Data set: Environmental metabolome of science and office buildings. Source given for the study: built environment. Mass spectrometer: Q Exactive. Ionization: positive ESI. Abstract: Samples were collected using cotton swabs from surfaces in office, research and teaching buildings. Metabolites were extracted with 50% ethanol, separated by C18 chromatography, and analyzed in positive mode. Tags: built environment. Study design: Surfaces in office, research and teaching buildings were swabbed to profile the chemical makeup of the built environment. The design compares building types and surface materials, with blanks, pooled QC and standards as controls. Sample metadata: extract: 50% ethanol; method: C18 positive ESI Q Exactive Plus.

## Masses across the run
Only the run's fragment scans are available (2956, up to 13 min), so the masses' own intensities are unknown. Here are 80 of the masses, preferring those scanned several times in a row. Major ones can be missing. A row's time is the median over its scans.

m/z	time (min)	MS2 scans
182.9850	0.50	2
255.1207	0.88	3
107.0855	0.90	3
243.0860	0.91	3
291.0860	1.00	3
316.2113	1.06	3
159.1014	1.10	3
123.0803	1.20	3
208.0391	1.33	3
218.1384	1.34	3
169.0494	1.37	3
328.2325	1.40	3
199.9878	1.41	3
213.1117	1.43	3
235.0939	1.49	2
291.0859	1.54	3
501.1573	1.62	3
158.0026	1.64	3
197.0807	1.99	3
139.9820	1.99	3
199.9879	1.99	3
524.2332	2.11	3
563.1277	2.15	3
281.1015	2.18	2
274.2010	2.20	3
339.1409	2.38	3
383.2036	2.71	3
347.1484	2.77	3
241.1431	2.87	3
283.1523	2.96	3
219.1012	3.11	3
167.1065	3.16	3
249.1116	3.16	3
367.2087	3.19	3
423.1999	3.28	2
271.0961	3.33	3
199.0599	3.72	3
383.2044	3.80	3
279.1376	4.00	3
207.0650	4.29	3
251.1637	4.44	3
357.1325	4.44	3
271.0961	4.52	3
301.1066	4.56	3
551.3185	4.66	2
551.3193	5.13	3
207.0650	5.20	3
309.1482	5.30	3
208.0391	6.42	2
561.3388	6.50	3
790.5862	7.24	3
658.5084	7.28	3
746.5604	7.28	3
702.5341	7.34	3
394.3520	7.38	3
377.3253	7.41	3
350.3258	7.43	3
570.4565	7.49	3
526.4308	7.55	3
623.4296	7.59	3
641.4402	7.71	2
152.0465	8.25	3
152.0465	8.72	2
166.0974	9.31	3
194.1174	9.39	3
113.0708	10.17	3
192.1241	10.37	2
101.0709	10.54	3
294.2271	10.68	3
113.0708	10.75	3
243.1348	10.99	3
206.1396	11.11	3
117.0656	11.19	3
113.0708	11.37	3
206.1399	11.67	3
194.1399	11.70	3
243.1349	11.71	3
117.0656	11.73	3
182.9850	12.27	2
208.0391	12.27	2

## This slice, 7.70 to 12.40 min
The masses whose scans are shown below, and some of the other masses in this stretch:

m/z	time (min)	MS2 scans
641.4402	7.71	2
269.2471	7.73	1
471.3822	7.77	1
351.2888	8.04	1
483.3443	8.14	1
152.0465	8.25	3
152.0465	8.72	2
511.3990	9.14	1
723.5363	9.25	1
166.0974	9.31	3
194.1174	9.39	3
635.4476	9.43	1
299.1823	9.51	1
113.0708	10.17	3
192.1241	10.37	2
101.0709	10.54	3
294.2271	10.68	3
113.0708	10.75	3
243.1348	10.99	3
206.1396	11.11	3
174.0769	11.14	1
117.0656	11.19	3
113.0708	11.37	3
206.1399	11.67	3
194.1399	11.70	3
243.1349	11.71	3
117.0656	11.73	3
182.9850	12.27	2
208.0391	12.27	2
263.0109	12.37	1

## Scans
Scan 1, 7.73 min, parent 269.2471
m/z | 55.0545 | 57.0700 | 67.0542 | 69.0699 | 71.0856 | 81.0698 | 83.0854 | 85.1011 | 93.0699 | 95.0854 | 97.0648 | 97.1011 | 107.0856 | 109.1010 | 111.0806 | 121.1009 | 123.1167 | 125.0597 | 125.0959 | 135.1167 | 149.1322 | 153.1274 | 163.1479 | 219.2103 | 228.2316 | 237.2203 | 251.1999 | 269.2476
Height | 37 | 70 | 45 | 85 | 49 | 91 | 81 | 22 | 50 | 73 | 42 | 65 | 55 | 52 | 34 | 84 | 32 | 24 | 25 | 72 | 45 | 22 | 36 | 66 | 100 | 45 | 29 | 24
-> Composition C17H33O2+; not identified further. Confidence 0.99.
Annotated peaks:
269.2476 C17H33O2+ (precursor)
237.2203 C16H29O+
219.2103 C16H27+
153.1274 C10H17O+
135.1167 C10H15+
123.1167 C9H15+
111.0806 C7H11O+
109.1010 C8H13+
107.0856 C8H11+
97.1011 C7H13+
97.0648 C6H9O+
95.0854 C7H11+
93.0699 C7H9+
85.1011 C6H13+
83.0854 C6H11+
81.0698 C6H9+
71.0856 C5H11+
69.0699 C5H9+
67.0542 C5H7+
57.0700 C4H9+
55.0545 C4H7+

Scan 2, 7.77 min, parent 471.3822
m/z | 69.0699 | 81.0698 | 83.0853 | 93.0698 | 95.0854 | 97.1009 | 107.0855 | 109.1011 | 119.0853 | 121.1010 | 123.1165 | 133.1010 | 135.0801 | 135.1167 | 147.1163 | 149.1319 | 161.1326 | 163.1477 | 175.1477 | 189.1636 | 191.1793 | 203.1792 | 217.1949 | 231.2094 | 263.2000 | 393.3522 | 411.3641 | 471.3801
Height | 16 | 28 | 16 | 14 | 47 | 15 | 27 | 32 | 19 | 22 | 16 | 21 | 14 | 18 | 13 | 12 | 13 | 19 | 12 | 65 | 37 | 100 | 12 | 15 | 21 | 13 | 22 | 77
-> Composition C31H51O3+; not identified further. Confidence 1.00. Likely class: Prenol lipids.
Annotated peaks:
471.3801 C31H51O3+ (precursor)
393.3522 C29H45+
263.2000 C17H27O2+
231.2094 C17H27+
217.1949 C16H25+
203.1792 C15H23+
191.1793 C14H23+
189.1636 C14H21+
175.1477 C13H19+
163.1477 C12H19+
161.1326 C12H17+
149.1319 C11H17+
147.1163 C11H15+
135.1167 C10H15+
135.0801 C9H11O+
133.1010 C10H13+
123.1165 C9H15+
119.0853 C9H11+
109.1011 C8H13+
107.0855 C8H11+
97.1009 C7H13+
95.0854 C7H11+
93.0698 C7H9+
83.0853 C6H11+
81.0698 C6H9+
69.0699 C5H9+

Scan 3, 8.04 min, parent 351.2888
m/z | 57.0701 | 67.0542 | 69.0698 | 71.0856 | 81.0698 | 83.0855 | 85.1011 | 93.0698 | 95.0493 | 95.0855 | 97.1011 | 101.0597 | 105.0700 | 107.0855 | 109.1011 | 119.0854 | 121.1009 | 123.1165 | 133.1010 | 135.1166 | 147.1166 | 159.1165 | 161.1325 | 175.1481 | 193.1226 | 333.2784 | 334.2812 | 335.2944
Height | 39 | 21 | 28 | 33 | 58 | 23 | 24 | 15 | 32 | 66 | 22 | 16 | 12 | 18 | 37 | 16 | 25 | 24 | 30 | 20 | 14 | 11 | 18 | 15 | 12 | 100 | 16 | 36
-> Composition C22H39O3+; not identified further. Confidence 1.00.
Annotated peaks:
333.2784 C22H37O2+
193.1226 C12H17O2+
175.1481 C13H19+
161.1325 C12H17+
159.1165 C12H15+
147.1166 C11H15+
135.1166 C10H15+
133.1010 C10H13+
123.1165 C9H15+
119.0854 C9H11+
109.1011 C8H13+
107.0855 C8H11+
105.0700 C8H9+
101.0597 C5H9O2+
97.1011 C7H13+
95.0855 C7H11+
95.0493 C6H7O+
93.0698 C7H9+
85.1011 C6H13+
83.0855 C6H11+
81.0698 C6H9+
71.0856 C5H11+
69.0698 C5H9+
67.0542 C5H7+
57.0701 C4H9+

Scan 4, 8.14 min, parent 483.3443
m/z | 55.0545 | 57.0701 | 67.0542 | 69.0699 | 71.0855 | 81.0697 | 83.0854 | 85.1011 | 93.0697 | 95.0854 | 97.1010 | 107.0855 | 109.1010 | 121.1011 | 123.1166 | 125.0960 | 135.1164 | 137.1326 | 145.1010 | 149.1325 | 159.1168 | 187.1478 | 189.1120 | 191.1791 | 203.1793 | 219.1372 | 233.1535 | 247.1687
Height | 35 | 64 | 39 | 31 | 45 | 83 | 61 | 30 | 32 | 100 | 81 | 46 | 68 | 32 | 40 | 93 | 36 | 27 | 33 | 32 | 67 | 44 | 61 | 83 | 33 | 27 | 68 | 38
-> Composition C29H48NaO4+; not identified further. This ion alone may not settle the call. Confidence 0.92.
Annotated peaks:
247.1687 C16H23O2+
233.1535 C15H21O2+
219.1372 C14H19O2+
203.1793 C15H23+
191.1791 C14H23+
189.1120 C9H17O4+
187.1478 C14H19+
159.1168 C12H15+
149.1325 C11H17+
145.1010 C11H13+
137.1326 C10H17+
135.1164 C10H15+
123.1166 C9H15+
109.1010 C8H13+
107.0855 C8H11+
97.1010 C7H13+
95.0854 C7H11+
93.0697 C7H9+
85.1011 C6H13+
83.0854 C6H11+
81.0697 C6H9+
71.0855 C5H11+
69.0699 C5H9+
67.0542 C5H7+
57.0701 C4H9+
55.0545 C4H7+

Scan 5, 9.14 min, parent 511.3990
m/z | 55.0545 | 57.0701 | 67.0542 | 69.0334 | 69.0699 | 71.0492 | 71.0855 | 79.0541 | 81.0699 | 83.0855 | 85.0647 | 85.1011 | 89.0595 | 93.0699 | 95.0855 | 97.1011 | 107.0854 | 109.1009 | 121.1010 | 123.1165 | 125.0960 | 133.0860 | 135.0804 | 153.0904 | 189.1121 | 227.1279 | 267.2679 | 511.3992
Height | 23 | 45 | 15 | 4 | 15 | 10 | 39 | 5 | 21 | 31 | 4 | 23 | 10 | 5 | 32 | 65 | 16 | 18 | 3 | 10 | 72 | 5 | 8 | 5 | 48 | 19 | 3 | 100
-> Tentative composition C30H55O6+. Confidence 0.81. Likely class: Glycerolipids.
Annotated peaks:
511.3992 C30H55O6+ (precursor)
267.2679 C18H35O+
227.1279 C12H19O4+
189.1121 C9H17O4+
153.0904 C9H13O2+
135.0804 C9H11O+
123.1165 C9H15+
109.1009 C8H13+
107.0854 C8H11+
97.1011 C7H13+
95.0855 C7H11+
93.0699 C7H9+
85.1011 C6H13+
85.0647 C5H9O+
83.0855 C6H11+
81.0699 C6H9+
79.0541 C6H7+
71.0855 C5H11+
71.0492 C4H7O+
69.0699 C5H9+
69.0334 C4H5O+
67.0542 C5H7+
57.0701 C4H9+
55.0545 C4H7+

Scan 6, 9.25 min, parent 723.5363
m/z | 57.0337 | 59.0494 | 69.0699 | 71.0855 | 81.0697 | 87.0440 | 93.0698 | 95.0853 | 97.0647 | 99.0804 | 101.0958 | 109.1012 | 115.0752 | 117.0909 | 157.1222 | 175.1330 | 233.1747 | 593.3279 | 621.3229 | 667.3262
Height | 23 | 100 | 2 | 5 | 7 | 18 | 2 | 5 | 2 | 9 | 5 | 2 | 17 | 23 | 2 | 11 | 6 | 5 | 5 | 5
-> By mass alone: 117.0909 C6H13O2+, 115.0752 C6H11O2+, 101.0958 C6H13O+, 99.0804 C6H11O+, 87.0440 C4H7O2+, 81.0697 C6H9+, 59.0494 C3H7O+, 57.0337 C3H5O+. No formula scored well. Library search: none.

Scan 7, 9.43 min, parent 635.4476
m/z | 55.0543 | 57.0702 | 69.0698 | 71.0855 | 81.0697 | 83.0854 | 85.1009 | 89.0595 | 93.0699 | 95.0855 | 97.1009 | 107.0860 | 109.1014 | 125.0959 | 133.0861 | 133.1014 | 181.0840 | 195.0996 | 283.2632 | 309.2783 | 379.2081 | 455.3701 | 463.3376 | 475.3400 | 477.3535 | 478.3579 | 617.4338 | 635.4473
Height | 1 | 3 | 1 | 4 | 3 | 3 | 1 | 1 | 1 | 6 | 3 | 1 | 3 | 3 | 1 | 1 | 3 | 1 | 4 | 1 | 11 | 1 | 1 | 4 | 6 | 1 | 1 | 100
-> Ion C35H64NaO8+, likely [M+Na]+ of C35H64O8; structure open. Confidence 0.92.
Annotated peaks:
635.4473 C35H64NaO8+ (precursor)
477.3535 C27H50NaO5+
475.3400 C27H48NaO5+
463.3376 C26H48NaO5+
455.3701 C25H52NaO5+
379.2081 C19H32NaO6+
309.2783 C20H37O2+
283.2632 C18H35O2+
195.0996 C9H16NaO3+
181.0840 C8H14NaO3+
133.1014 C10H13+
109.1014 C8H13+
107.0860 C8H11+
97.1009 C7H13+
95.0855 C7H11+
93.0699 C7H9+
85.1009 C6H13+
83.0854 C6H11+
81.0697 C6H9+
71.0855 C5H11+
69.0698 C5H9+
57.0702 C4H9+
55.0543 C4H7+

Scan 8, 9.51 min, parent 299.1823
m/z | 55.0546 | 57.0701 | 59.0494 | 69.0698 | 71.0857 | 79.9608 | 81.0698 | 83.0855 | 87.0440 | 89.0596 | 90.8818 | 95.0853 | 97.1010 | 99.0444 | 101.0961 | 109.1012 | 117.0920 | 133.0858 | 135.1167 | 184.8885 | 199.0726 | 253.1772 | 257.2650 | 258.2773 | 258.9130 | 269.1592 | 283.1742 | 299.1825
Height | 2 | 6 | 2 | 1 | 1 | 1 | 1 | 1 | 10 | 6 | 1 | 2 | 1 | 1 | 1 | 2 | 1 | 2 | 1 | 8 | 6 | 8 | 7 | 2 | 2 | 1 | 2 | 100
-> Ion C14H28NaO5+, likely [M+Na]+ of C14H28O5; structure open. This ion alone may not settle the call. Confidence 0.90.
Annotated peaks:
299.1825 C14H28NaO5+ (precursor)
253.1772 C13H26NaO3+
135.1167 C10H15+
133.0858 C6H13O3+
109.1012 C8H13+
101.0961 C6H13O+
99.0444 C5H7O2+
97.1010 C7H13+
95.0853 C7H11+
89.0596 C4H9O2+
87.0440 C4H7O2+
83.0855 C6H11+
81.0698 C6H9+
71.0857 C5H11+
69.0698 C5H9+
59.0494 C3H7O+
57.0701 C4H9+
55.0546 C4H7+

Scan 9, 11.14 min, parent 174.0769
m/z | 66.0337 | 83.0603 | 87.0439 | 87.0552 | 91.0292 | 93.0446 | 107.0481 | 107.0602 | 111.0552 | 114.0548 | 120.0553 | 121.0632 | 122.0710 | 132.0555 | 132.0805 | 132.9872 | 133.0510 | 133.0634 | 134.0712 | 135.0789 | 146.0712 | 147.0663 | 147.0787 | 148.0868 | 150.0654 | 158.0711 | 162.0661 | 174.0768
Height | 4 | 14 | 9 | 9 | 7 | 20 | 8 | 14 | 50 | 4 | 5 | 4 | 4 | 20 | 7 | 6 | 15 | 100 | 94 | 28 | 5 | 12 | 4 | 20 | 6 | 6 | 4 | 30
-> Composition C8H8N5+; not identified further. May be an in-source fragment. Confidence 0.92.
Annotated peaks:
174.0768 C8H8N5+ (precursor)
147.0663 C7H7N4+
134.0712 C7H8N3+
133.0634 C7H7N3+•
133.0510 C6H5N4+
132.0555 C7H6N3+
120.0553 C6H6N3+
107.0602 C6H7N2+
93.0446 C5H5N2+
91.0292 C5H3N2+
66.0337 C4H4N+

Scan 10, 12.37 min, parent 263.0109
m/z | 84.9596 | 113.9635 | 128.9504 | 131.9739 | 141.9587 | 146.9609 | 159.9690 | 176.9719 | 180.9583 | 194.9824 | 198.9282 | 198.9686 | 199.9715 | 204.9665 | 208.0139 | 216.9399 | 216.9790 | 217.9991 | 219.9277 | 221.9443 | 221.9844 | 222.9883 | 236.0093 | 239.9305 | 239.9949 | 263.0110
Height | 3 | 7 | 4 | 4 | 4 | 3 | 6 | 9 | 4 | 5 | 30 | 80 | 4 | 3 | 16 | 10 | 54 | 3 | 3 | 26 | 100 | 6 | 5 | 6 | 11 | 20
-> Likely inorganic or metal-containing ion. Confidence 0.65.

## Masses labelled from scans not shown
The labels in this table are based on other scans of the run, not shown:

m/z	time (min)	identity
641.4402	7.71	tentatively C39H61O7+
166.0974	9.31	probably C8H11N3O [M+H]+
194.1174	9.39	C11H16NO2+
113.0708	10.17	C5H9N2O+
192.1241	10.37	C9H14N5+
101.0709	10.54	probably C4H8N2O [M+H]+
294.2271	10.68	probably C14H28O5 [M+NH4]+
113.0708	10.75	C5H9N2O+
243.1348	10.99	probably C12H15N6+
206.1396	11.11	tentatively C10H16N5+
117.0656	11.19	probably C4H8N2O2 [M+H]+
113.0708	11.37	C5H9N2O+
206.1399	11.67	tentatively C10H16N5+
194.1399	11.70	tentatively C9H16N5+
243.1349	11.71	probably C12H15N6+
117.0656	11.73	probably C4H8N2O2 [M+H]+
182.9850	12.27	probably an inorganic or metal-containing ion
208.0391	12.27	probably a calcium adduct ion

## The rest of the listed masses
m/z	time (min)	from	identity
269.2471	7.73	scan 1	C17H33O2+
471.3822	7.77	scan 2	C31H51O3+
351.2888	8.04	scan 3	C22H39O3+
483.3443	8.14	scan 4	probably C29H48NaO4+
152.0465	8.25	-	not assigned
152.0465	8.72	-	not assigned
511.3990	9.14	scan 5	tentatively C30H55O6+
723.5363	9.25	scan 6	not assigned
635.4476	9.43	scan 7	probably C35H64O8 [M+Na]+
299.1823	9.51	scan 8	probably C14H28O5 [M+Na]+
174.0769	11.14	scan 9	probably C8H8N5+
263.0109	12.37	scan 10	probably an inorganic or metal-containing ion